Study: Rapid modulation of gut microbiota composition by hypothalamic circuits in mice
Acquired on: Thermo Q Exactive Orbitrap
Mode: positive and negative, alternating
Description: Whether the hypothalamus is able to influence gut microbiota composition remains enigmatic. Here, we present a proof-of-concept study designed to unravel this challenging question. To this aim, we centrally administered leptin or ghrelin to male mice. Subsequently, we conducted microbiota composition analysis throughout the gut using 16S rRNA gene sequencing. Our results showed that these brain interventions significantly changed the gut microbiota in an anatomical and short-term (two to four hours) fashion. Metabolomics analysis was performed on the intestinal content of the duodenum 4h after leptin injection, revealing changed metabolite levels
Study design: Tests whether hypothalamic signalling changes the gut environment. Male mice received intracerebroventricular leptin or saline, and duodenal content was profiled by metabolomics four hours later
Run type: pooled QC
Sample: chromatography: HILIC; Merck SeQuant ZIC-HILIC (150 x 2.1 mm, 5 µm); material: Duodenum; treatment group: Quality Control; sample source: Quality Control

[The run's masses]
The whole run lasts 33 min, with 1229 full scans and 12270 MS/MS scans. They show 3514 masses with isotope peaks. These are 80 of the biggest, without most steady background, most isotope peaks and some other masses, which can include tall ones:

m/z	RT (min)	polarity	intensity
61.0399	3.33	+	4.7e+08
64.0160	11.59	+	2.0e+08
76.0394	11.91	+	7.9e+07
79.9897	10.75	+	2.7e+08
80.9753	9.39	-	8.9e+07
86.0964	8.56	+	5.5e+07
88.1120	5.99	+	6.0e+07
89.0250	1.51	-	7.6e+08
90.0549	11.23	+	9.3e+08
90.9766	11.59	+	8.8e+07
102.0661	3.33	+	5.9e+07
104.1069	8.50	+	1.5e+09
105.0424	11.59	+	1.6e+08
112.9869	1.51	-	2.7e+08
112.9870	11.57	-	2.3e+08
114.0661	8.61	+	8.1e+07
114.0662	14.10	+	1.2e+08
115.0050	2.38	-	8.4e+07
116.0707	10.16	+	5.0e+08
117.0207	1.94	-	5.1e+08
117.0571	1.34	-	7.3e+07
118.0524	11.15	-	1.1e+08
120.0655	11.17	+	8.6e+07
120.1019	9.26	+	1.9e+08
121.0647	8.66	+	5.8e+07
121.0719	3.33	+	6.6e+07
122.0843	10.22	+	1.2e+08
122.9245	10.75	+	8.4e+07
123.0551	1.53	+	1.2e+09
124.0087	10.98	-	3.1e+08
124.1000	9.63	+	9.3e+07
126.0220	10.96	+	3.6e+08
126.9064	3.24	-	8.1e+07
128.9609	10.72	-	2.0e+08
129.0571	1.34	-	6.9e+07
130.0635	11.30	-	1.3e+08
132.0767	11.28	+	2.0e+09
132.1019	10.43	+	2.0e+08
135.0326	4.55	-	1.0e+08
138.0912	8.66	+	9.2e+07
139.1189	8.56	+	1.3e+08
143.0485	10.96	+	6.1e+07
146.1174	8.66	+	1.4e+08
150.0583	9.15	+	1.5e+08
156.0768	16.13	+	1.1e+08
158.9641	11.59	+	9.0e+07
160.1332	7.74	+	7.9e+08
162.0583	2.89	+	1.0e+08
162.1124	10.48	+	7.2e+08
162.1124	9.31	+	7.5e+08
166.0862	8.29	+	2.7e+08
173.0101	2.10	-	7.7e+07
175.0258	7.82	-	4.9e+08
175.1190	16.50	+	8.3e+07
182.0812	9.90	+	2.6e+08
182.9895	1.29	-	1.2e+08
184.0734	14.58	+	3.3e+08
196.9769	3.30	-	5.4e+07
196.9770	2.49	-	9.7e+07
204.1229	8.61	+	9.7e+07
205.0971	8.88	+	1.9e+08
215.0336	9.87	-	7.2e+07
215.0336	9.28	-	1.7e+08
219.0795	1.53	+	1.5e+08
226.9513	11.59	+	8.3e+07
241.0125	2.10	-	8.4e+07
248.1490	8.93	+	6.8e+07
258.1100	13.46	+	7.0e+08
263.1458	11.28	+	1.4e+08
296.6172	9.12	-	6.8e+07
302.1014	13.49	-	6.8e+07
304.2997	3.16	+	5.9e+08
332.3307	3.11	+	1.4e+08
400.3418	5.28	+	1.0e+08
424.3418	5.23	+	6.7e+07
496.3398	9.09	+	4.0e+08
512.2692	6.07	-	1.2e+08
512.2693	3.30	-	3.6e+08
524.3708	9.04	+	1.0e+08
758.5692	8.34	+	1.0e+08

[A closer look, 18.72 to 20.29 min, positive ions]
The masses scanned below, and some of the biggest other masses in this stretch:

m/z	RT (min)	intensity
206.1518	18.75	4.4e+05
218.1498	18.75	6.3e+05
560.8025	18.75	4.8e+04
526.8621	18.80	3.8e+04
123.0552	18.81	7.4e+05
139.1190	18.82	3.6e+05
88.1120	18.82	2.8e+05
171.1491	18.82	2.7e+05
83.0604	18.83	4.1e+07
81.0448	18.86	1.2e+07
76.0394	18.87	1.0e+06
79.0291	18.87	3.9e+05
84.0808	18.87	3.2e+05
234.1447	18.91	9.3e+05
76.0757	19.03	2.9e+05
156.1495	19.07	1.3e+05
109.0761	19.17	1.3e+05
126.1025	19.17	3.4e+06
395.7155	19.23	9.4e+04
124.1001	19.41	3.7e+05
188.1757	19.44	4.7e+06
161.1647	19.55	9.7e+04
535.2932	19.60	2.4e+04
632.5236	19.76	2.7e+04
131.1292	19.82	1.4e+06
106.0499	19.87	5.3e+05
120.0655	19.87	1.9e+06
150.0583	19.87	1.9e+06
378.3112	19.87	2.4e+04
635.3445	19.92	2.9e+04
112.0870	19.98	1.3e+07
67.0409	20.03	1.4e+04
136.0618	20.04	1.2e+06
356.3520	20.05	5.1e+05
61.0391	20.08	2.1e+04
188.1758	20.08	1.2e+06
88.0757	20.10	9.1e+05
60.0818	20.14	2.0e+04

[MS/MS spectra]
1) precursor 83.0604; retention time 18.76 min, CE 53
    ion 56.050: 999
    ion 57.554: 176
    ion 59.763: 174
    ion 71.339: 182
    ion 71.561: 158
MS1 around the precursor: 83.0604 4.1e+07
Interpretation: Ion C4H7N2+, likely [M+H]+ of C4H6N2; structure open. A better scan would help confirm this.
Assigned peaks: 56.050 C3H6N+ (loss of HCN)
Ranked candidates for C4H6N2 [M+H]+: Fomepizole, Cc1cn[nH]c1: 0.33; 1-Methylimidazole, Cn1ccnc1: 0.07; 4-methylimidazole, Cc1cnc[nH]1: 0.03; none of these: 0.57

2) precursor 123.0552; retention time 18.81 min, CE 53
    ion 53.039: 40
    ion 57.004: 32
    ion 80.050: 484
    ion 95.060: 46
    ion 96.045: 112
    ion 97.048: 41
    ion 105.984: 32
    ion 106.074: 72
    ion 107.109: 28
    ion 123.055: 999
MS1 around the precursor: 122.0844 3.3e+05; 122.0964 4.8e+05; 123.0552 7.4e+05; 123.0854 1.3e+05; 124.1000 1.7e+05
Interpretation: Tentatively Nicotinamide, NC(=O)c1cccnc1 (C6H6N2O, [M+H]+). Likely class: Pyridines and derivatives.
Assigned peaks: 53.039 C4H5+ (loss of C2H2N2O); 80.050 C5H6N+ (loss of HNCO); 95.060 C5H7N2+ (loss of CO); 96.045 C5H6NO+ (loss of HCN); 123.055 C6H7N2O+ (precursor)
Ranked candidates for C6H6N2O [M+H]+: Nicotinamide, NC(=O)c1cccnc1: 0.62; none of these: 0.38

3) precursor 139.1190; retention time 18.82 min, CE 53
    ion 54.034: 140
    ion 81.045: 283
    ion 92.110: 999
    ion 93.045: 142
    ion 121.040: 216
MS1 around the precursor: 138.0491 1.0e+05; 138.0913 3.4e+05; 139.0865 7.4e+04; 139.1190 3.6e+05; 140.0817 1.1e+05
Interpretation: No formula scored well. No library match.

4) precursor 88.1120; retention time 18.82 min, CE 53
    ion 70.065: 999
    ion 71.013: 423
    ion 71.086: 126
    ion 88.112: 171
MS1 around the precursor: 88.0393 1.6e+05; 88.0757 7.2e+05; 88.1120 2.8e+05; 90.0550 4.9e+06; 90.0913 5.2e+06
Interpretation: The ion is C5H14N+. The spectrum may be mixed.

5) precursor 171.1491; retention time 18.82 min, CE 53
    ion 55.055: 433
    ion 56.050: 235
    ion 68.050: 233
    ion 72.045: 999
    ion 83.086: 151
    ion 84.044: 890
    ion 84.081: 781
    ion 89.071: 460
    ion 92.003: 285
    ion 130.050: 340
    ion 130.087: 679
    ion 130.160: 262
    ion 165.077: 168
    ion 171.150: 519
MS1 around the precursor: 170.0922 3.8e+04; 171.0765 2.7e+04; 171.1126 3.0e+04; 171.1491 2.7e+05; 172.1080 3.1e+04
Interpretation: Tentatively 3-Cyclohexyl-1,1-dimethylurea, CN(C)C(=O)NC1CCCCC1 (C9H18N2O, [M+H]+).
Assigned peaks: 55.055 C4H7+ (loss of C5H12N2O); 56.050 C3H6N+ (loss of C6H13NO); 68.050 C4H6N+ (loss of C5H13NO); 72.045 C3H6NO+ (loss of C6H13N); 83.086 C6H11+ (loss of C3H8N2O); 84.044 C4H6NO+ (loss of C5H13N); 84.081 C5H10N+ (loss of C4H9NO); 89.071 C3H9N2O+ (loss of C6H10); 171.150 C9H19N2O+ (precursor)
Ranked candidates for C9H18N2O [M+H]+: 3-Cyclohexyl-1,1-dimethylurea, CN(C)C(=O)NC1CCCCC1: 0.61; N,N,4,4,6-pentamethyl-5,6-dihydro-1,3-oxazin-2-amine, CC1CC(C)(C)N=C(N(C)C)O1: 0.10; none of these: 0.29

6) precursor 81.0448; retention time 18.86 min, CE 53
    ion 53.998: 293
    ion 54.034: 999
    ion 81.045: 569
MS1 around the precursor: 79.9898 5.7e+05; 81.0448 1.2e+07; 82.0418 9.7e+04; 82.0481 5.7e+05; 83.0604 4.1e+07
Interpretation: Ion C4H5N2+, likely [M+H]+ of C4H4N2; structure open.
Assigned peaks: 54.034 C3H4N+ (loss of HCN); 81.045 C4H5N2+ (precursor)
Ranked candidates: Pyrimidine, c1cncnc1 as [M+H]+: 0.34; 1H-imidazol-5-ylmethanol, OCc1cnc[nH]1 as [M+H-H2O]+: 0.07; Pyrazine, c1cnccn1 as [M+H]+: 0.03; none of these: 0.56

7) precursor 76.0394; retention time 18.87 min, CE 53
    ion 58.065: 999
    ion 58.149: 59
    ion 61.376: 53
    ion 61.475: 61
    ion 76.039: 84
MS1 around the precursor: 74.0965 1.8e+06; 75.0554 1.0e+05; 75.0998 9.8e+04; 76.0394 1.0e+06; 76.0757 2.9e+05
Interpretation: The ion is C2H6NO2+. A better scan would help confirm this. Some main peaks are unassigned, so the spectrum may be mixed.

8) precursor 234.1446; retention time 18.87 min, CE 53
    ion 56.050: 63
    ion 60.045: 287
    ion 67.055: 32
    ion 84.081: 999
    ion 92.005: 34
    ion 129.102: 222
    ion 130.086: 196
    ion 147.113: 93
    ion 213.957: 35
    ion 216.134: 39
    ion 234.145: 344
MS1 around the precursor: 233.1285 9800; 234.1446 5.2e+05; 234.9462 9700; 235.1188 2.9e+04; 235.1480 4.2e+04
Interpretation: [M+H]+ of C9H19N3O4; probably Seryl-lysine, NCCCCC(NC(=O)C(N)CO)C(=O)O or a near isomer. Likely class: Carboxylic acids and derivatives.
Assigned peaks: 56.050 C3H6N+ (loss of C6H14N2O4); 60.045 C2H6NO+ (loss of C7H14N2O3); 84.081 C5H10N+ (loss of C4H10N2O4); 129.102 C6H13N2O+ (loss of C3H7NO3); 130.086 C6H12NO2+ (loss of C3H8N2O2); 147.113 C6H15N2O2+ (loss of C3H5NO2); 234.145 C9H20N3O4+ (precursor)

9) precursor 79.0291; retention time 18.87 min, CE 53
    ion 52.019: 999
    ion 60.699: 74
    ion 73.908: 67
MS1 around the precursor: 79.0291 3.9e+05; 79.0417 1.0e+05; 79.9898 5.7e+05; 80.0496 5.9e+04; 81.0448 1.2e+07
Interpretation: Ion C4H3N2+, likely [M+H]+ of C4H2N2; structure open. A better scan would help confirm this.
Assigned peaks: 52.019 C3H2N+ (loss of HCN)
Ranked candidates for C4H2N2 [M+H]+: fumaronitrile, N#CC=CC#N: 0.33; none of these: 0.67

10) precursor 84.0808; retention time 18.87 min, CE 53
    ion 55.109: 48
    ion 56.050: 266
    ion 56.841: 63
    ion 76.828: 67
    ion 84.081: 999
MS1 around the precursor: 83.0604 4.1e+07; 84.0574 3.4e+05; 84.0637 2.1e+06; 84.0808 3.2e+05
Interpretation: The ion is C5H10N+. A better scan would help confirm this. The spectrum may be mixed.
Assigned peaks: 56.050 C3H6N+ (loss of C2H4); 84.081 C5H10N+ (precursor)
Ranked candidates for C5H9N [M+H]+: Pentanenitrile, CCCCC#N: 0.11; 2-Methylbutyronitrile, CCC(C)C#N: 0.05; none of these: 0.84

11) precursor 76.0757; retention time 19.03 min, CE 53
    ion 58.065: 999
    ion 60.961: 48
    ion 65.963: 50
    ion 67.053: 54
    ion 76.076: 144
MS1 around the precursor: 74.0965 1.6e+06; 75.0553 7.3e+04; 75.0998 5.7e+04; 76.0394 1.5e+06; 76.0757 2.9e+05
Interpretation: Ion C3H10NO+, likely [M+H]+ of C3H9NO; structure open. Likely class: Organonitrogen compounds. The spectrum may be mixed.
Assigned peaks: 58.065 C3H8N+ (loss of H2O); 76.076 C3H10NO+ (precursor)
Ranked candidates for C3H9NO [M+H]+: Trimethylamine N-oxide, C[N+](C)(C)[O-]: 0.41; 1-Amino-2-propanol, CC(O)CN: 0.23; Alaninol, CC(N)CO: 0.06; none of these: 0.30

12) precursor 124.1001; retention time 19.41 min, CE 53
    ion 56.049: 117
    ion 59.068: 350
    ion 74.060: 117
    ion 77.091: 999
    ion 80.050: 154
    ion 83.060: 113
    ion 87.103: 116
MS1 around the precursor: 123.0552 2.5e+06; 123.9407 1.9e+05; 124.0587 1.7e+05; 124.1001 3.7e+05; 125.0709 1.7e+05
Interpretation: By mass alone: 80.050 C5H6N+, 56.049 C3H6N+. No formula scored well. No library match. The spectrum may be mixed.

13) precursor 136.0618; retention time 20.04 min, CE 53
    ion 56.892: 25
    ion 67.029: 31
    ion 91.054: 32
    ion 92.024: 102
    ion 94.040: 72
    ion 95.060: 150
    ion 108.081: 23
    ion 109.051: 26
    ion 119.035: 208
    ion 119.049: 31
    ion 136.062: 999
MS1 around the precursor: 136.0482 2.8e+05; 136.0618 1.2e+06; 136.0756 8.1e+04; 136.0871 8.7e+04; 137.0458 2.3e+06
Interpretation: The ion is C5H6N5+. Likely class: Imidazopyrimidines.
Assigned peaks: 67.029 C3H3N2+ (loss of C2H3N3); 92.024 C4H2N3+ (loss of CH4N2); 94.040 C4H4N3+ (loss of CH2N2); 109.051 C4H5N4+ (loss of HCN); 119.035 C5H3N4+ (loss of NH3); 136.062 C5H6N5+ (precursor)

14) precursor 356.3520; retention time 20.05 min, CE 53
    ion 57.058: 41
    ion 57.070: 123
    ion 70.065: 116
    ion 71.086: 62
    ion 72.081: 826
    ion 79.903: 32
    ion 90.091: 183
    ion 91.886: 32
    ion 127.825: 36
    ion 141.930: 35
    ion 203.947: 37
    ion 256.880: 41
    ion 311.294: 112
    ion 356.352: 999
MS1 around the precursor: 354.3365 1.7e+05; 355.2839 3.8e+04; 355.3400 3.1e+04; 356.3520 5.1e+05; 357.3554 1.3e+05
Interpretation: Ion C22H46NO2+, likely [M+H]+ of C22H45NO2; structure open. Likely class: Fatty Acyls.
Assigned peaks: 57.070 C4H9+; 70.065 C4H8N+; 71.086 C5H11+; 72.081 C4H10N+; 90.091 C4H12NO+; 311.294 C20H39O2+ (loss of C2H7N); 356.352 C22H46NO2+ (precursor)
Ranked candidates for C22H45NO2 [M+H]+: 2-(dimethylamino)ethyl octadecanoate, CCCCCCCCCCCCCCCCCC(=O)OCCN(C)C: 0.28; 1-(dimethylamino)ethyl octadecanoate, CCCCCCCCCCCCCCCCCC(=O)OC(C)N(C)C: 0.04; none of these: 0.68

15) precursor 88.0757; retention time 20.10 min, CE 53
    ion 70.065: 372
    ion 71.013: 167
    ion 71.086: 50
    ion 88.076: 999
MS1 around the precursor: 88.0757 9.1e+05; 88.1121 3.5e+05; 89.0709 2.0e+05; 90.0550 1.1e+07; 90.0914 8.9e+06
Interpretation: Ion C4H10NO+, likely [M+H]+ of C4H9NO; structure open.
Assigned peaks: 70.065 C4H8N+ (loss of H2O); 88.076 C4H10NO+ (precursor)
Ranked candidates for C4H9NO [M+H]+: 2-(1-Aziridinyl)ethanol, OCCN1CC1: 0.32; pyrrolidin-3-ol, OC1CCNC1: 0.06; 3-aminobutan-2-one, CC(=O)C(C)N: 0.05; none of these: 0.57

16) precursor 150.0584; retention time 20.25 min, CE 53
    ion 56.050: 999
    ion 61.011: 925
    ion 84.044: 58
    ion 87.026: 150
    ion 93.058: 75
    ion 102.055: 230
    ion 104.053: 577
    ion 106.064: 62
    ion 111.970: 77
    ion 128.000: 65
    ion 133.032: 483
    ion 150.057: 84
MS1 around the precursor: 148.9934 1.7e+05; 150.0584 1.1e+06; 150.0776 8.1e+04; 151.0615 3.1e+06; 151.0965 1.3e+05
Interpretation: [M+H]+ of Methionine (C5H11NO2S); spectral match. CSCCC(N)C(=O)O. Compound class: Carboxylic acids and derivatives.
Assigned peaks: 56.050 C3H6N+ (loss of C2H6O2S); 61.011 C2H5S+ (loss of C3H7NO2); 84.044 C4H6NO+; 87.026 C4H7S+ (loss of CH5NO2); 102.055 C4H8NO2+ (loss of CH4S); 104.053 C4H10NS+ (loss of CH2O2); 133.032 C5H9O2S+ (loss of NH3); 150.057 C5H12NO2S+ (precursor)

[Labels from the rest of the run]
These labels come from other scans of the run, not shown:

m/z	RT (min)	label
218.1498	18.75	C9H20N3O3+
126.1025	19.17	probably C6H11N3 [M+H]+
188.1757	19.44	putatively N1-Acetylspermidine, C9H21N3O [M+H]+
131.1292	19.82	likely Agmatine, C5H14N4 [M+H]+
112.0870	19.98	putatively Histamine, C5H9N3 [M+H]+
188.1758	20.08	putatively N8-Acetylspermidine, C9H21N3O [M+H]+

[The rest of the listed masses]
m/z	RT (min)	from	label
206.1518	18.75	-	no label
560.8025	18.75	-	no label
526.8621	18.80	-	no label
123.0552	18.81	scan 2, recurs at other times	tentatively Nicotinamide, C6H6N2O [M+H]+ (perhaps background, or a peak's tail)
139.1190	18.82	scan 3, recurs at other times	no label (perhaps background, or a peak's tail)
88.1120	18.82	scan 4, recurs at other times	probably C5H14N+ (the spectrum may be mixed) (perhaps background, or a peak's tail)
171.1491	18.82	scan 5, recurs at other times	tentatively 3-Cyclohexyl-1,1-dimethylurea, C9H18N2O [M+H]+ (perhaps background, or a peak's tail)
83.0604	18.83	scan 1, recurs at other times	probably C4H6N2 [M+H]+ (perhaps background, or a peak's tail)
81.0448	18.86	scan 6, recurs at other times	probably C4H4N2 [M+H]+ (perhaps background, or a peak's tail)
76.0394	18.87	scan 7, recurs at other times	probably C2H6NO2+ (the spectrum may be mixed) (perhaps background, or a peak's tail)
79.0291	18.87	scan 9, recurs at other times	probably C4H2N2 [M+H]+ (perhaps background, or a peak's tail)
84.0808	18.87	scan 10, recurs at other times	probably C5H10N+ (the spectrum may be mixed) (perhaps background, or a peak's tail)
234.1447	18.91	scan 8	likely Seryl-lysine or an isomer, C9H19N3O4 [M+H]+
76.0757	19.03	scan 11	probably C3H9NO [M+H]+ (the spectrum may be mixed)
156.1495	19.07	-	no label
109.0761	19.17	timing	probably [M+H-NH3]+ of the molecule that gives 126.1025 (C6H11N3)
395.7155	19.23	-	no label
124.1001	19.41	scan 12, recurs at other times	no label (perhaps background, or a peak's tail)
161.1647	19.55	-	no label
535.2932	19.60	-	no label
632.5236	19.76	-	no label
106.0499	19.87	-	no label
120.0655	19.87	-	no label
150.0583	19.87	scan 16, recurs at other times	putatively Methionine, C5H11NO2S [M+H]+ (perhaps background, or a peak's tail)
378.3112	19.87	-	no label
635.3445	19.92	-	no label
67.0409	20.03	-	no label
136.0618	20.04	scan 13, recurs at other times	C5H6N5+ (perhaps background, or a peak's tail)
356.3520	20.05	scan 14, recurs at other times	probably C22H45NO2 [M+H]+ (perhaps background, or a peak's tail)
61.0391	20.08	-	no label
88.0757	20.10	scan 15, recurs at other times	probably C4H9NO [M+H]+ (perhaps background, or a peak's tail)
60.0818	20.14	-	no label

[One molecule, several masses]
- At 19.17 min, 2 masses probably come from one molecule, C6H11N3: 126.1025 [M+H]+ and 109.0761 [M+H-NH3]+.